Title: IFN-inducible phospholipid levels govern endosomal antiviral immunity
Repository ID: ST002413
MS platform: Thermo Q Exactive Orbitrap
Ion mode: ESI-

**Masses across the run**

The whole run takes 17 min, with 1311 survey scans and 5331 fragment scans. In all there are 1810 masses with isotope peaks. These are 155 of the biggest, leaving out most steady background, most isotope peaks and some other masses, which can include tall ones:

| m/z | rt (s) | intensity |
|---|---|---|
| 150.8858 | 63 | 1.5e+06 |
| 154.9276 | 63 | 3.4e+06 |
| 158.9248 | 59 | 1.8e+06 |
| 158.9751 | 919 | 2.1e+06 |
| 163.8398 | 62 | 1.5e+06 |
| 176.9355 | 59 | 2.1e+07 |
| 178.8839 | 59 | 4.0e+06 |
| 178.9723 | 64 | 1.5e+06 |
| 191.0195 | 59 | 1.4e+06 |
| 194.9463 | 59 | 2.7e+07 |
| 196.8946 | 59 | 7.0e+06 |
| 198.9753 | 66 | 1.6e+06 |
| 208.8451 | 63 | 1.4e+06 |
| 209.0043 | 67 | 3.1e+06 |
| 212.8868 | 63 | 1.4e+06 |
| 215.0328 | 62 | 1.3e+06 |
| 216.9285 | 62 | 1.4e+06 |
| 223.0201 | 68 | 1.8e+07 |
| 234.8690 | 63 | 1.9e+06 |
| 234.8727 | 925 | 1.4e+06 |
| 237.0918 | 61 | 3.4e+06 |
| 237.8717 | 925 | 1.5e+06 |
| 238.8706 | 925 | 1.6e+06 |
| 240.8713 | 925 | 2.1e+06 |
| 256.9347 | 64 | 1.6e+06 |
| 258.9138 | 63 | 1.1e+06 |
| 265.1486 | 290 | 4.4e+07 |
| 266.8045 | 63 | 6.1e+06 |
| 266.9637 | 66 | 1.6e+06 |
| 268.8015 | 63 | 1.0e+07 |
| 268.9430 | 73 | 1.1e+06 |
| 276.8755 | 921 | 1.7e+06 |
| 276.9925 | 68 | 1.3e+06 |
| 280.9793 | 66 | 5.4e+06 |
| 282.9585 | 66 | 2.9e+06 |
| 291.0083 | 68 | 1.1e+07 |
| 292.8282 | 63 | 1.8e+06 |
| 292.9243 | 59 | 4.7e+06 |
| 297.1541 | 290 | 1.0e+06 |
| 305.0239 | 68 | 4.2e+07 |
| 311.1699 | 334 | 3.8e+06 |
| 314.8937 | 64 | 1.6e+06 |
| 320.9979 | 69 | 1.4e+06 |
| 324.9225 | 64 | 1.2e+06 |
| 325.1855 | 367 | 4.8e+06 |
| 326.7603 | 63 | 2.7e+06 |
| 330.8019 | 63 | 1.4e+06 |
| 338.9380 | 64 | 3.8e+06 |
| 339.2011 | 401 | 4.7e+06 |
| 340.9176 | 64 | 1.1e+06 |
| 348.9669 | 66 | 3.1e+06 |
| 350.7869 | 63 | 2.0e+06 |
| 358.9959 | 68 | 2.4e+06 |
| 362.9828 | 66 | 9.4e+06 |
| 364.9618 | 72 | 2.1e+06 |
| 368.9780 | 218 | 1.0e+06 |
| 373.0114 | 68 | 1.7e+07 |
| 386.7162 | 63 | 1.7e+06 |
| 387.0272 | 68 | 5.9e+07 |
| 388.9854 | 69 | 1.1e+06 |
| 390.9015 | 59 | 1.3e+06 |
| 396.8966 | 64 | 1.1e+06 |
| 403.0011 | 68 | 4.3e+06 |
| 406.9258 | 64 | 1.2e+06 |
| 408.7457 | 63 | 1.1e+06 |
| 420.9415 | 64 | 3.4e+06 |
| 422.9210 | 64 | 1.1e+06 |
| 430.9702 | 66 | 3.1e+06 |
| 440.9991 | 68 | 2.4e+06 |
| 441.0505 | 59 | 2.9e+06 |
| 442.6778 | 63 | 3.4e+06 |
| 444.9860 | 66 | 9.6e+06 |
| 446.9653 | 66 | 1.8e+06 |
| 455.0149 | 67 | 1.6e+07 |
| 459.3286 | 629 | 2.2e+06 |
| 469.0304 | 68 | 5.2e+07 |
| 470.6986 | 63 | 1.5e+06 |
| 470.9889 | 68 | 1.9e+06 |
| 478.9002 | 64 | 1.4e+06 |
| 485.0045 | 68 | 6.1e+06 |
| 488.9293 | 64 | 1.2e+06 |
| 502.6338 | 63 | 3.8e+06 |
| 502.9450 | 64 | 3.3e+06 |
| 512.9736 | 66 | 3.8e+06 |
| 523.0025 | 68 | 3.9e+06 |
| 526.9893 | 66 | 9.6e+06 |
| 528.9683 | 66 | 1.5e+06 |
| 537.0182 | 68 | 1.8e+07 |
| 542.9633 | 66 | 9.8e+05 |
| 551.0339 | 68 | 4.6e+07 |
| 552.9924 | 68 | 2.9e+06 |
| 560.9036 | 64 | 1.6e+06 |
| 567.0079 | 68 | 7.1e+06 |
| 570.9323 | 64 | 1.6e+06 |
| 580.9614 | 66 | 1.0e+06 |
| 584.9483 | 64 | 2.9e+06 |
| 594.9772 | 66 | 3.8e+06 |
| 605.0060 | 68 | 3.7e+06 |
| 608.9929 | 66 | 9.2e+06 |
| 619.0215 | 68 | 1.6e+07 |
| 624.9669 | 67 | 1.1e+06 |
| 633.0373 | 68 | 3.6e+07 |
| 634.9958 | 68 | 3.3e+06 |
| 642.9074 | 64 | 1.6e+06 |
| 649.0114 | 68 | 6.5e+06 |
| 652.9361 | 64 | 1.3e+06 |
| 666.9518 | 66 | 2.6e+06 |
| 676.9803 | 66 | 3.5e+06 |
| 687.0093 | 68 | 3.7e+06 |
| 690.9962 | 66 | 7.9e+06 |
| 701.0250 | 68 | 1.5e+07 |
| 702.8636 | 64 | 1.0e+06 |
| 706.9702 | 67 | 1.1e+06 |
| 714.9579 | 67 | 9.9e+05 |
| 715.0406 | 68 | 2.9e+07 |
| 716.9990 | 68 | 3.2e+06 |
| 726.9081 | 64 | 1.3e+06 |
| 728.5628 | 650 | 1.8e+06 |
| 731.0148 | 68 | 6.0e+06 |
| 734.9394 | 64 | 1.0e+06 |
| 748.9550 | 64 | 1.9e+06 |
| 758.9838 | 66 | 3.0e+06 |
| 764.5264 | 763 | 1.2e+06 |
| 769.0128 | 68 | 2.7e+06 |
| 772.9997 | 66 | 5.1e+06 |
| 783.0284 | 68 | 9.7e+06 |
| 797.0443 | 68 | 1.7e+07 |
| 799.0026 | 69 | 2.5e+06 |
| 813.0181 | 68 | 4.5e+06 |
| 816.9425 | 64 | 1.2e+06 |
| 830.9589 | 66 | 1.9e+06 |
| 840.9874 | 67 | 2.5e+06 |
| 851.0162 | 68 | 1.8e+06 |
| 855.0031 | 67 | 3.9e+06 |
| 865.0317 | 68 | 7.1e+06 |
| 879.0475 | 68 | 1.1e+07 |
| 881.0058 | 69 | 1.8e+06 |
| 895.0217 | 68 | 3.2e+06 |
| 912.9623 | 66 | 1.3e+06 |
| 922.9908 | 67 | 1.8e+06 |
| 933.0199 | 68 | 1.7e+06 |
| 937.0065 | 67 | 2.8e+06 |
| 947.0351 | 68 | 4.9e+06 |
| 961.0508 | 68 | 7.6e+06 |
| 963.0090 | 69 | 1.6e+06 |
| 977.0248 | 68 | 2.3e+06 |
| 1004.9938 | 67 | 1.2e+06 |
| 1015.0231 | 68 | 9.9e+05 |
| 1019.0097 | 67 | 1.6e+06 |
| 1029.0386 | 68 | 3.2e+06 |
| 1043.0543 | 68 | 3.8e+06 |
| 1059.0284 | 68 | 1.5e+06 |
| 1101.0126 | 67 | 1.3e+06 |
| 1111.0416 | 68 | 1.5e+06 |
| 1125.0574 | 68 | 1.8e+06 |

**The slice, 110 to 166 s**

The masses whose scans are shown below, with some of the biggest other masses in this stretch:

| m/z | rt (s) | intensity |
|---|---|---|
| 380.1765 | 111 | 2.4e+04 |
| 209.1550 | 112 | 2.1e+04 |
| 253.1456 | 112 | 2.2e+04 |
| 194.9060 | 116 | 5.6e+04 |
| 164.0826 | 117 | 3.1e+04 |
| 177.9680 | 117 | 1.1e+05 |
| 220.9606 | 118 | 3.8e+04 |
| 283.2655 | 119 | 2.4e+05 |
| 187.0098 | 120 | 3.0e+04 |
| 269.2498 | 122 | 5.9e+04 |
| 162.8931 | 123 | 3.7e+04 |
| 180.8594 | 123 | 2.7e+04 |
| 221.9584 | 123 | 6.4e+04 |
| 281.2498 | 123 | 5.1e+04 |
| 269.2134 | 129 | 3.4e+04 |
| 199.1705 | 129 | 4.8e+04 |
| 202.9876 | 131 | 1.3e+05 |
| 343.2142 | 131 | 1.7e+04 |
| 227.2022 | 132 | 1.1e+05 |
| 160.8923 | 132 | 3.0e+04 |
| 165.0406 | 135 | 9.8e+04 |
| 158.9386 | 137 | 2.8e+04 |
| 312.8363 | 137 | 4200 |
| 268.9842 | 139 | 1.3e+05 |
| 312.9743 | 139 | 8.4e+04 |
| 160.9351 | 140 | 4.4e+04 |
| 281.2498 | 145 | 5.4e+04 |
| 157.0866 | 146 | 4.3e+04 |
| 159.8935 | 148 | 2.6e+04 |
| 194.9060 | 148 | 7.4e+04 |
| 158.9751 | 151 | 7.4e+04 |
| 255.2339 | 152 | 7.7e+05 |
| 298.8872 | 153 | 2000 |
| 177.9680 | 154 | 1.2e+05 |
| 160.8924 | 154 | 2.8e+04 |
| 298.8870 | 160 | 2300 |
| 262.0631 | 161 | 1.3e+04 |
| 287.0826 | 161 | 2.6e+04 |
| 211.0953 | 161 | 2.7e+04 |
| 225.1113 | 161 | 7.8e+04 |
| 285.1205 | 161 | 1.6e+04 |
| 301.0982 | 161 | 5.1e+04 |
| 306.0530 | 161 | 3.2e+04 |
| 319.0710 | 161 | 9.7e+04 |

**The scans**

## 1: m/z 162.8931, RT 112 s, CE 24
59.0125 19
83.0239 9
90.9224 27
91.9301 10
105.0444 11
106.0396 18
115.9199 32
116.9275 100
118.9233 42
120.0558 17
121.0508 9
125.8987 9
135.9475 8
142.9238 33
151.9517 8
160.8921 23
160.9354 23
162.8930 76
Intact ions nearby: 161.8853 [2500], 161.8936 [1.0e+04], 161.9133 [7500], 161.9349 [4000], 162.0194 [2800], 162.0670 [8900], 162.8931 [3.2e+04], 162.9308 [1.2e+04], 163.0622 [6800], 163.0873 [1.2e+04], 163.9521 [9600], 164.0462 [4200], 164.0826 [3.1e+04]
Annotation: Likely inorganic or metal-containing ion. The spectrum may be mixed.

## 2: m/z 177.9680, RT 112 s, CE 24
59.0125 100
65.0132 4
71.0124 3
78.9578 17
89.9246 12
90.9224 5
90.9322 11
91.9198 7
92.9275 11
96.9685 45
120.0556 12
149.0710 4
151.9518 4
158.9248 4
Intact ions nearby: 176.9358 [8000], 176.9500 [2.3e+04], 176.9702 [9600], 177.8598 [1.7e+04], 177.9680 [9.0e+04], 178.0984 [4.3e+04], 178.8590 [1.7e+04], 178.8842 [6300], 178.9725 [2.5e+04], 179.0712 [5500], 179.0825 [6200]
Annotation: Likely inorganic or metal-containing ion.

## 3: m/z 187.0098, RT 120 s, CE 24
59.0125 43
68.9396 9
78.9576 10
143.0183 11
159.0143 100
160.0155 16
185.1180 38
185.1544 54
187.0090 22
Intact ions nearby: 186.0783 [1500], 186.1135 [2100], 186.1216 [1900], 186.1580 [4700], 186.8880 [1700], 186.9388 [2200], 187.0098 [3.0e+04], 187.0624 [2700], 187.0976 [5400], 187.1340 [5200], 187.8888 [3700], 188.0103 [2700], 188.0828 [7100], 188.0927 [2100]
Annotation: Precursor loses CO to 159.0143, CO2 to 143.0183.

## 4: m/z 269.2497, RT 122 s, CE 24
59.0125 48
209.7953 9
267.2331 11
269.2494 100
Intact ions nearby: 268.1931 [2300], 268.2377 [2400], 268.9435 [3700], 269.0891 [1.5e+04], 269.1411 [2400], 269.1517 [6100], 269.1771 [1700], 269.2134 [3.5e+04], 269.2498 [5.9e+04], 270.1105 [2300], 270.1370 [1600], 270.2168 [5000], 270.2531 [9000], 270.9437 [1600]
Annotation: Ion formula C17H33O2-; adduct and structure open. The spectrum may be mixed.

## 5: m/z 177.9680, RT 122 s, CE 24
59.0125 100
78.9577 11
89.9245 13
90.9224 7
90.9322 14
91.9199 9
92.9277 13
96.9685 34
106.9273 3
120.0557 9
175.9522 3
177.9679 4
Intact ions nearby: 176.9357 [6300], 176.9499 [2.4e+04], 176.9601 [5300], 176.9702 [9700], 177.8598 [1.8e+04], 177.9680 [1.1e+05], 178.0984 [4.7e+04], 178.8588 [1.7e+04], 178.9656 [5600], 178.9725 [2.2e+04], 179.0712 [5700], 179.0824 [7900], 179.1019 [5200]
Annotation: Likely inorganic or metal-containing ion.

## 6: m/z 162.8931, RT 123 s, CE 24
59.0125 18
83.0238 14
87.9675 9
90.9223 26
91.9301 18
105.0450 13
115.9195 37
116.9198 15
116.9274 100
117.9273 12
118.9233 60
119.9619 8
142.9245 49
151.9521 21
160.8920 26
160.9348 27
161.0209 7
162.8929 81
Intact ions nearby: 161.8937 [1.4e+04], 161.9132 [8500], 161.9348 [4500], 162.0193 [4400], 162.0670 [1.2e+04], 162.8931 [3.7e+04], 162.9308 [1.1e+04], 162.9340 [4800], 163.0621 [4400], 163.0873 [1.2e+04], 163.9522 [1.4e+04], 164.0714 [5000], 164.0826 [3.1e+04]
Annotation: Likely inorganic or metal-containing ion. The spectrum may be mixed.

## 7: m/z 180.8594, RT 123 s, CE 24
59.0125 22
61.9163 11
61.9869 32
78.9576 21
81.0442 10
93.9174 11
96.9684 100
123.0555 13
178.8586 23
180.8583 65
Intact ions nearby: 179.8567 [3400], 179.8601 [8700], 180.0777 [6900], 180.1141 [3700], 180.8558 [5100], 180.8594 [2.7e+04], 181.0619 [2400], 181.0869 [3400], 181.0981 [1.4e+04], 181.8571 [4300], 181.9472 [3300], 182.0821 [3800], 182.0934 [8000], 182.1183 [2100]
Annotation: Likely inorganic or metal-containing ion. The spectrum may be mixed.

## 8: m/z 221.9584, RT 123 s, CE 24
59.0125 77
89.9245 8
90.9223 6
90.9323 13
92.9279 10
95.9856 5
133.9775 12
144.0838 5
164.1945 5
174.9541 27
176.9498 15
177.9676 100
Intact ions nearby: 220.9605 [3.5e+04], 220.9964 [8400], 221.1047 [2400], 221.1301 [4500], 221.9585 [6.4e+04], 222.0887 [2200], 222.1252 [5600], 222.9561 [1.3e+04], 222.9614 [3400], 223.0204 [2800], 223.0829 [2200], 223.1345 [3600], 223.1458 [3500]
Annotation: Likely inorganic or metal-containing ion.

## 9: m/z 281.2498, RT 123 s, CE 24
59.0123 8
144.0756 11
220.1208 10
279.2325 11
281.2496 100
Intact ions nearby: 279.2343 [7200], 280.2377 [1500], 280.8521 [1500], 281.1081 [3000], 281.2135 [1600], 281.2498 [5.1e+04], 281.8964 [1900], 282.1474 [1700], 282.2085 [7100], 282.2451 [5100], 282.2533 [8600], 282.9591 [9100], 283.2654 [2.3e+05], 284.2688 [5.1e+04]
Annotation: Ion formula C18H33O2-; adduct and structure open.

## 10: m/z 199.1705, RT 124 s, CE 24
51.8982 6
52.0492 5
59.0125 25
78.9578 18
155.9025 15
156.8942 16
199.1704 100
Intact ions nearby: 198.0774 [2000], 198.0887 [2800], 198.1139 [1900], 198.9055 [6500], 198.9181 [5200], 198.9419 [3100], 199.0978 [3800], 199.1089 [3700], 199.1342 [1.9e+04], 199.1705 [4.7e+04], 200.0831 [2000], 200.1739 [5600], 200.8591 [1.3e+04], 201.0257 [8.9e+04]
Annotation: Best ion formula, uncertain: C12H23O2-. This scan alone may not settle the call.

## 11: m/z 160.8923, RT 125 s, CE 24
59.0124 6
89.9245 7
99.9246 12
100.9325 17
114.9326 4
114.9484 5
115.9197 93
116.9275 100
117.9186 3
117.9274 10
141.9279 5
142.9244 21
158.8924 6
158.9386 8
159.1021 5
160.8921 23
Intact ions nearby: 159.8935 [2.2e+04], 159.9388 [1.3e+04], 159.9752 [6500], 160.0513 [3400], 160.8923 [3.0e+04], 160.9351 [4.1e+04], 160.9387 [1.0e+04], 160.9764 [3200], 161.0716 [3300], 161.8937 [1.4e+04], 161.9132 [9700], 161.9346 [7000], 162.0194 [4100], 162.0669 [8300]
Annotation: Likely inorganic or metal-containing ion. The spectrum may be mixed.

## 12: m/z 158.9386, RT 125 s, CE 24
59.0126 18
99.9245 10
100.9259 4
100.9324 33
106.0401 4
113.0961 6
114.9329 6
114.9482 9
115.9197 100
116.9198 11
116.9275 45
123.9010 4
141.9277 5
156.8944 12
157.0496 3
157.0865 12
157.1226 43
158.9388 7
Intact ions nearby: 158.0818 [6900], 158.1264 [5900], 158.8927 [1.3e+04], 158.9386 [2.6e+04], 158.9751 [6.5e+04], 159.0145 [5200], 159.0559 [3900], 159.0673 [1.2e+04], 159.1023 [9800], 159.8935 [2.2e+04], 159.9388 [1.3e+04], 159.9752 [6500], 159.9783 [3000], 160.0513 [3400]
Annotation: Likely inorganic or metal-containing ion. The spectrum may be mixed.

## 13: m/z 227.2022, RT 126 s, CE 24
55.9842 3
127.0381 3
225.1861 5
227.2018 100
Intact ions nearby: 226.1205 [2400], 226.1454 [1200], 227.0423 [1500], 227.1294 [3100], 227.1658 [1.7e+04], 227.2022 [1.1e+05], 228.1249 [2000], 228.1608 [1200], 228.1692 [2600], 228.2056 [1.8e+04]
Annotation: Ion formula C14H27O2-; adduct and structure open. This scan alone may not settle the call.

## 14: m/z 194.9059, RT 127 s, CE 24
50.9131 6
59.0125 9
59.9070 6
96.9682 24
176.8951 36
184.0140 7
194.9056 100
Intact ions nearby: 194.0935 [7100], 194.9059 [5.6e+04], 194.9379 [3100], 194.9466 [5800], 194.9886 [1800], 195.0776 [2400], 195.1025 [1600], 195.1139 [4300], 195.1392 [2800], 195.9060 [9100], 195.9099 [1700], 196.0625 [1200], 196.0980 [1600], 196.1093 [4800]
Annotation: Likely inorganic or metal-containing ion.

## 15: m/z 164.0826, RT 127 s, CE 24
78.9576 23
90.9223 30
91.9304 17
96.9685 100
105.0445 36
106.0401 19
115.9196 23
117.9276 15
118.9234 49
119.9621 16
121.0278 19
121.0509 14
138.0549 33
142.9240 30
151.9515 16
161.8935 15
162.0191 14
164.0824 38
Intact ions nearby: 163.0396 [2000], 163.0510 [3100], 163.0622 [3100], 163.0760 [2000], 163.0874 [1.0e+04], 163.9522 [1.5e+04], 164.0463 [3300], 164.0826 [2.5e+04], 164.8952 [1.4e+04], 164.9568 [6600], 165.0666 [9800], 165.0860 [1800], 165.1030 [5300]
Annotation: Not annotated.

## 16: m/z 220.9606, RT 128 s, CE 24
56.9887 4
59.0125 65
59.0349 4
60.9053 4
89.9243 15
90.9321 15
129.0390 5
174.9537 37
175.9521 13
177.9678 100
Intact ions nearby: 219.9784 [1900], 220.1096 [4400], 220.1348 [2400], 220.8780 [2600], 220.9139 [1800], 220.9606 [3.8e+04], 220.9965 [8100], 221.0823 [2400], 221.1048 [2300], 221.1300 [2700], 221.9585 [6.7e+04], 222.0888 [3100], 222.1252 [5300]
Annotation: Likely inorganic or metal-containing ion.

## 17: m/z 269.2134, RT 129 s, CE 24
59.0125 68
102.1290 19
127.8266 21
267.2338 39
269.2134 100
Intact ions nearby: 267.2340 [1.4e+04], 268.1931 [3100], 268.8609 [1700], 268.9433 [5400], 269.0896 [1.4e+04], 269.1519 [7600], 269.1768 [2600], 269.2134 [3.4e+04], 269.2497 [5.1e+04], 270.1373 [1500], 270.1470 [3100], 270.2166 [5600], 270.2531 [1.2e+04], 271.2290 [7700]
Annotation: Best ion formula, uncertain: C16H29O3-. The spectrum may be mixed.

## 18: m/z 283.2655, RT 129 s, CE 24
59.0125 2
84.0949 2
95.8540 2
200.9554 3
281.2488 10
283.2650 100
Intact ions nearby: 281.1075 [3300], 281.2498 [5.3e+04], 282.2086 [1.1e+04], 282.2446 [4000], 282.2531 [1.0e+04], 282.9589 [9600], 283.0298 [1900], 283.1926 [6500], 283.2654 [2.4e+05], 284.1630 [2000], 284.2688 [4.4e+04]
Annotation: Ion C18H35O2-, likely [M-H]- of C18H36O2; structure open.

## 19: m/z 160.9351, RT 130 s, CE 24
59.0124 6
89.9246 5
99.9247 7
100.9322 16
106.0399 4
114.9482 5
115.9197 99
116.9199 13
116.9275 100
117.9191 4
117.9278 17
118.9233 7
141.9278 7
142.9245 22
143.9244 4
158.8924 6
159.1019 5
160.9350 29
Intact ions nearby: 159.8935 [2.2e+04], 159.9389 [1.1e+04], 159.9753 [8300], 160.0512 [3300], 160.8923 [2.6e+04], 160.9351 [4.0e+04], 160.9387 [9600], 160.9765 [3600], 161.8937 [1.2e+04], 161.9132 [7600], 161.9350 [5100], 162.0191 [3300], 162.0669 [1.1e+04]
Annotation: Likely inorganic or metal-containing ion. The spectrum may be mixed.

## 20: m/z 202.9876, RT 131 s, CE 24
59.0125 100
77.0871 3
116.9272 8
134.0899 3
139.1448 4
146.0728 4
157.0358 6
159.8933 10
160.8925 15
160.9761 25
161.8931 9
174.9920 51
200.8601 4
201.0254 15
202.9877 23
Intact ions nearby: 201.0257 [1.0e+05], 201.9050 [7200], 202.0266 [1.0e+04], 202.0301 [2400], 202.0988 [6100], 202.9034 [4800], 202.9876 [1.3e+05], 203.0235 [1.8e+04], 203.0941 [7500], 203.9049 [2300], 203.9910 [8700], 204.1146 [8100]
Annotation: Precursor loses CO to 174.9920, C2H2O to 160.9761.

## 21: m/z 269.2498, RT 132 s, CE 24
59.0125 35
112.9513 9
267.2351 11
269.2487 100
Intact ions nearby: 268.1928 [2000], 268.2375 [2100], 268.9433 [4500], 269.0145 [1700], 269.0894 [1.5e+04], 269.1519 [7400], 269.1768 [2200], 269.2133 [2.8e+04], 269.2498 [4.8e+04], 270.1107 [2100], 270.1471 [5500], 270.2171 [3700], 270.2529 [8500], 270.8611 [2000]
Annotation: Best ion formula, uncertain: C17H33O2-. This scan alone may not settle the call. The spectrum may be mixed.

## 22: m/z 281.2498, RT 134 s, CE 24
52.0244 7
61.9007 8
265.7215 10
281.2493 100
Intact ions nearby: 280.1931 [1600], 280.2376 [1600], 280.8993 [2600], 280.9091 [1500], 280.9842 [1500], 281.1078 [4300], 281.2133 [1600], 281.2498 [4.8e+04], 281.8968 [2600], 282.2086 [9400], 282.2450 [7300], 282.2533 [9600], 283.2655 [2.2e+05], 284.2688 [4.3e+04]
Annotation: Ion formula C18H33O2-; adduct and structure open.

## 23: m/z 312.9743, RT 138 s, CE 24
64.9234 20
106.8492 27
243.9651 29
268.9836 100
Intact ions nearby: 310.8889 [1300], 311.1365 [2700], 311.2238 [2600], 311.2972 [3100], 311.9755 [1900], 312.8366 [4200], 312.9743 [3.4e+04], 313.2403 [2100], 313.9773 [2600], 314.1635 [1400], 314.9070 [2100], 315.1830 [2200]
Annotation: Likely inorganic or metal-containing ion.

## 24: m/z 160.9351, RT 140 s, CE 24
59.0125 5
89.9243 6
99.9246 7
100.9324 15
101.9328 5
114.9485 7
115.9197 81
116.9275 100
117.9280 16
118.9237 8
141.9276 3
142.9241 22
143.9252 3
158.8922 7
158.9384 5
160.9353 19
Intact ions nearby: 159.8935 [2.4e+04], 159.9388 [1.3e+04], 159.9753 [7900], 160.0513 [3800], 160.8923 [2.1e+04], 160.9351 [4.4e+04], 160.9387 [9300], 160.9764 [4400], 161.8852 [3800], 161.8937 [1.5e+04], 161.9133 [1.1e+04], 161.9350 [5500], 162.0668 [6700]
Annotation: Likely inorganic or metal-containing ion.

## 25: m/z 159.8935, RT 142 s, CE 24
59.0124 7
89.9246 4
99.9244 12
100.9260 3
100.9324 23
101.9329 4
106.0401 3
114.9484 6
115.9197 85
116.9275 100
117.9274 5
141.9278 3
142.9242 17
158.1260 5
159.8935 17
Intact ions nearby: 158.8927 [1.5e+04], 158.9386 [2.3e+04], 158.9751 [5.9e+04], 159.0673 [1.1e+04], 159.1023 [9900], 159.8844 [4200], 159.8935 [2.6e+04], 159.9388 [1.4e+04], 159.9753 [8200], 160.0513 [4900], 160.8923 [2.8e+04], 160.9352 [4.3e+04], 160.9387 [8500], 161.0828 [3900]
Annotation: Likely inorganic or metal-containing ion. The spectrum may be mixed.

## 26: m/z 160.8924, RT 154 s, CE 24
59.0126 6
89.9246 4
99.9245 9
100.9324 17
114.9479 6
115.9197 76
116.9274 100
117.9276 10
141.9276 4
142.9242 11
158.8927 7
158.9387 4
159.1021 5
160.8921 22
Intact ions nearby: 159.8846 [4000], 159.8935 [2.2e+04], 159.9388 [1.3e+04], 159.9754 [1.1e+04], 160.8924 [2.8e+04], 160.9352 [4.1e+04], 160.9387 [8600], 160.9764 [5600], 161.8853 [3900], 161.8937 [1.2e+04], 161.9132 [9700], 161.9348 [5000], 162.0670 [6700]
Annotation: Likely inorganic or metal-containing ion. The spectrum may be mixed.

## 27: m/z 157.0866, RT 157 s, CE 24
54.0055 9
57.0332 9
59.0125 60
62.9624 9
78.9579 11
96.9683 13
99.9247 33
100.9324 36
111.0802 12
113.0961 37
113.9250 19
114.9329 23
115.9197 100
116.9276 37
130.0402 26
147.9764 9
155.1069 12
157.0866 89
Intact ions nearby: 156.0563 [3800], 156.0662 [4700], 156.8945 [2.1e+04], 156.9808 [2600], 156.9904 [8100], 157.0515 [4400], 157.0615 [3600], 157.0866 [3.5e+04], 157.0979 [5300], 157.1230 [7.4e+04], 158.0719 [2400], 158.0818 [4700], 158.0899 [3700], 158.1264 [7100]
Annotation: Precursor loses CO2 to 113.0961. The spectrum may be mixed.

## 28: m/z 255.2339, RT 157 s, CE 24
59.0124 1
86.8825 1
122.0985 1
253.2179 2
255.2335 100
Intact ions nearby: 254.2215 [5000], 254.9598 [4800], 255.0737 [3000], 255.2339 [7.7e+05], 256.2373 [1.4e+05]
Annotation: Ion C16H31O2-, likely [M-H]- of C16H32O2; structure open.

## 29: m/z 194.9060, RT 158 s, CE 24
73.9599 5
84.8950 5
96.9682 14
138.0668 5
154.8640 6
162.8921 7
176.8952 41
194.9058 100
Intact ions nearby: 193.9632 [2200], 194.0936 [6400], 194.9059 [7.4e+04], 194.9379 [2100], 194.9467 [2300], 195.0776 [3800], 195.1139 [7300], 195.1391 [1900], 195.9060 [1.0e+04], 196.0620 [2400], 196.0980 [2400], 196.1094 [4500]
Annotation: Likely inorganic or metal-containing ion.

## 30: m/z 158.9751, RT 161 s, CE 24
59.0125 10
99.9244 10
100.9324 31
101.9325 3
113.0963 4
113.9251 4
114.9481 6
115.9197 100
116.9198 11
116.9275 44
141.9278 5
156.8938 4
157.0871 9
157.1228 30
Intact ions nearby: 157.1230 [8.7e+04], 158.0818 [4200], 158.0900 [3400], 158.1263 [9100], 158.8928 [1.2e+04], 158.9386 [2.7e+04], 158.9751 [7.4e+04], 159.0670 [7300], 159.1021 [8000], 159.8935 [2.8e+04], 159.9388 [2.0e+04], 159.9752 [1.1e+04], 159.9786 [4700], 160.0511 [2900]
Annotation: Likely inorganic or metal-containing ion.

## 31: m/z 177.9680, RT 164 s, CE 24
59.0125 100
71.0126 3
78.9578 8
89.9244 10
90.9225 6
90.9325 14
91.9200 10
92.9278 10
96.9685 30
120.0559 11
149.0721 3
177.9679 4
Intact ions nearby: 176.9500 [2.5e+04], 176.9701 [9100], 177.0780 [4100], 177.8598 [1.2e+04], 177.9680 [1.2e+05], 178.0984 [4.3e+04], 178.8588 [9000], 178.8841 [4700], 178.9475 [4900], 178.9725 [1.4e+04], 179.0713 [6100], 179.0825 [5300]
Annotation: Likely inorganic or metal-containing ion.

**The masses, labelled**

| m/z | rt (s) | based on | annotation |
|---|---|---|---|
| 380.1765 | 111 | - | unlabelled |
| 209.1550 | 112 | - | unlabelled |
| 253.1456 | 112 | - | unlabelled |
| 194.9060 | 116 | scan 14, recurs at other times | probably an inorganic or metal-containing ion (perhaps background, or a peak's tail) |
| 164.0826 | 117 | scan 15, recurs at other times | unlabelled (perhaps background, or a peak's tail) |
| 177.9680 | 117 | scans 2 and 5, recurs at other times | probably an inorganic or metal-containing ion (perhaps background, or a peak's tail) |
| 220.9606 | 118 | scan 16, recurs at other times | probably an inorganic or metal-containing ion (perhaps background, or a peak's tail) |
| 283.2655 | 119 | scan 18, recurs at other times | probably C18H36O2 [M-H]- (perhaps background, or a peak's tail) |
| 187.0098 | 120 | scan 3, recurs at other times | unlabelled (perhaps background, or a peak's tail) |
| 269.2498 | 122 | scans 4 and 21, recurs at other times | probably C17H33O2- (the spectrum may be mixed) (perhaps background, or a peak's tail) |
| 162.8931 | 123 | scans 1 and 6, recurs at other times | probably an inorganic or metal-containing ion (perhaps background, or a peak's tail) |
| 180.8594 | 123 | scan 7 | probably an inorganic or metal-containing ion |
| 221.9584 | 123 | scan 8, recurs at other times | probably an inorganic or metal-containing ion (perhaps background, or a peak's tail) |
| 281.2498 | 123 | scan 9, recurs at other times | probably C18H33O2- (perhaps background, or a peak's tail) |
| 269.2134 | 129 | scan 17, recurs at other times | tentatively C16H29O3- (the spectrum may be mixed) (perhaps background, or a peak's tail) |
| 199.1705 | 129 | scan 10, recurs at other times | tentatively C12H23O2- (perhaps background, or a peak's tail) |
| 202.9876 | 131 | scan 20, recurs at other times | unlabelled (perhaps background, or a peak's tail) |
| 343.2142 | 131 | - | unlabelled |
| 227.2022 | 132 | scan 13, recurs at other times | probably C14H27O2- (perhaps background, or a peak's tail) |
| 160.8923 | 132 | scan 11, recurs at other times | probably an inorganic or metal-containing ion (perhaps background, or a peak's tail) |
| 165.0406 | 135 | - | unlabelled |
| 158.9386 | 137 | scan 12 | probably an inorganic or metal-containing ion |
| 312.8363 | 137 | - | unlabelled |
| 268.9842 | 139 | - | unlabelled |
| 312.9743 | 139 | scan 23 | probably an inorganic or metal-containing ion |
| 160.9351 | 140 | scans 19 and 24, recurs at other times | probably an inorganic or metal-containing ion (perhaps background, or a peak's tail) |
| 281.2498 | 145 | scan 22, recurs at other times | probably C18H33O2- (perhaps background, or a peak's tail) |
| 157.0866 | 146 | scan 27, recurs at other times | unlabelled (perhaps background, or a peak's tail) |
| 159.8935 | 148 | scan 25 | probably an inorganic or metal-containing ion |
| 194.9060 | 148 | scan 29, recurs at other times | probably an inorganic or metal-containing ion (perhaps background, or a peak's tail) |
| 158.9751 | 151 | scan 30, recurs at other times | probably an inorganic or metal-containing ion (perhaps background, or a peak's tail) |
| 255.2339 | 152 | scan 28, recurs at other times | probably C16H32O2 [M-H]- (perhaps background, or a peak's tail) |
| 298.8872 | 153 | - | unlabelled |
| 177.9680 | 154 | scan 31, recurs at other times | probably an inorganic or metal-containing ion (perhaps background, or a peak's tail) |
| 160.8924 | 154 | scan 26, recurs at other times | probably an inorganic or metal-containing ion (perhaps background, or a peak's tail) |
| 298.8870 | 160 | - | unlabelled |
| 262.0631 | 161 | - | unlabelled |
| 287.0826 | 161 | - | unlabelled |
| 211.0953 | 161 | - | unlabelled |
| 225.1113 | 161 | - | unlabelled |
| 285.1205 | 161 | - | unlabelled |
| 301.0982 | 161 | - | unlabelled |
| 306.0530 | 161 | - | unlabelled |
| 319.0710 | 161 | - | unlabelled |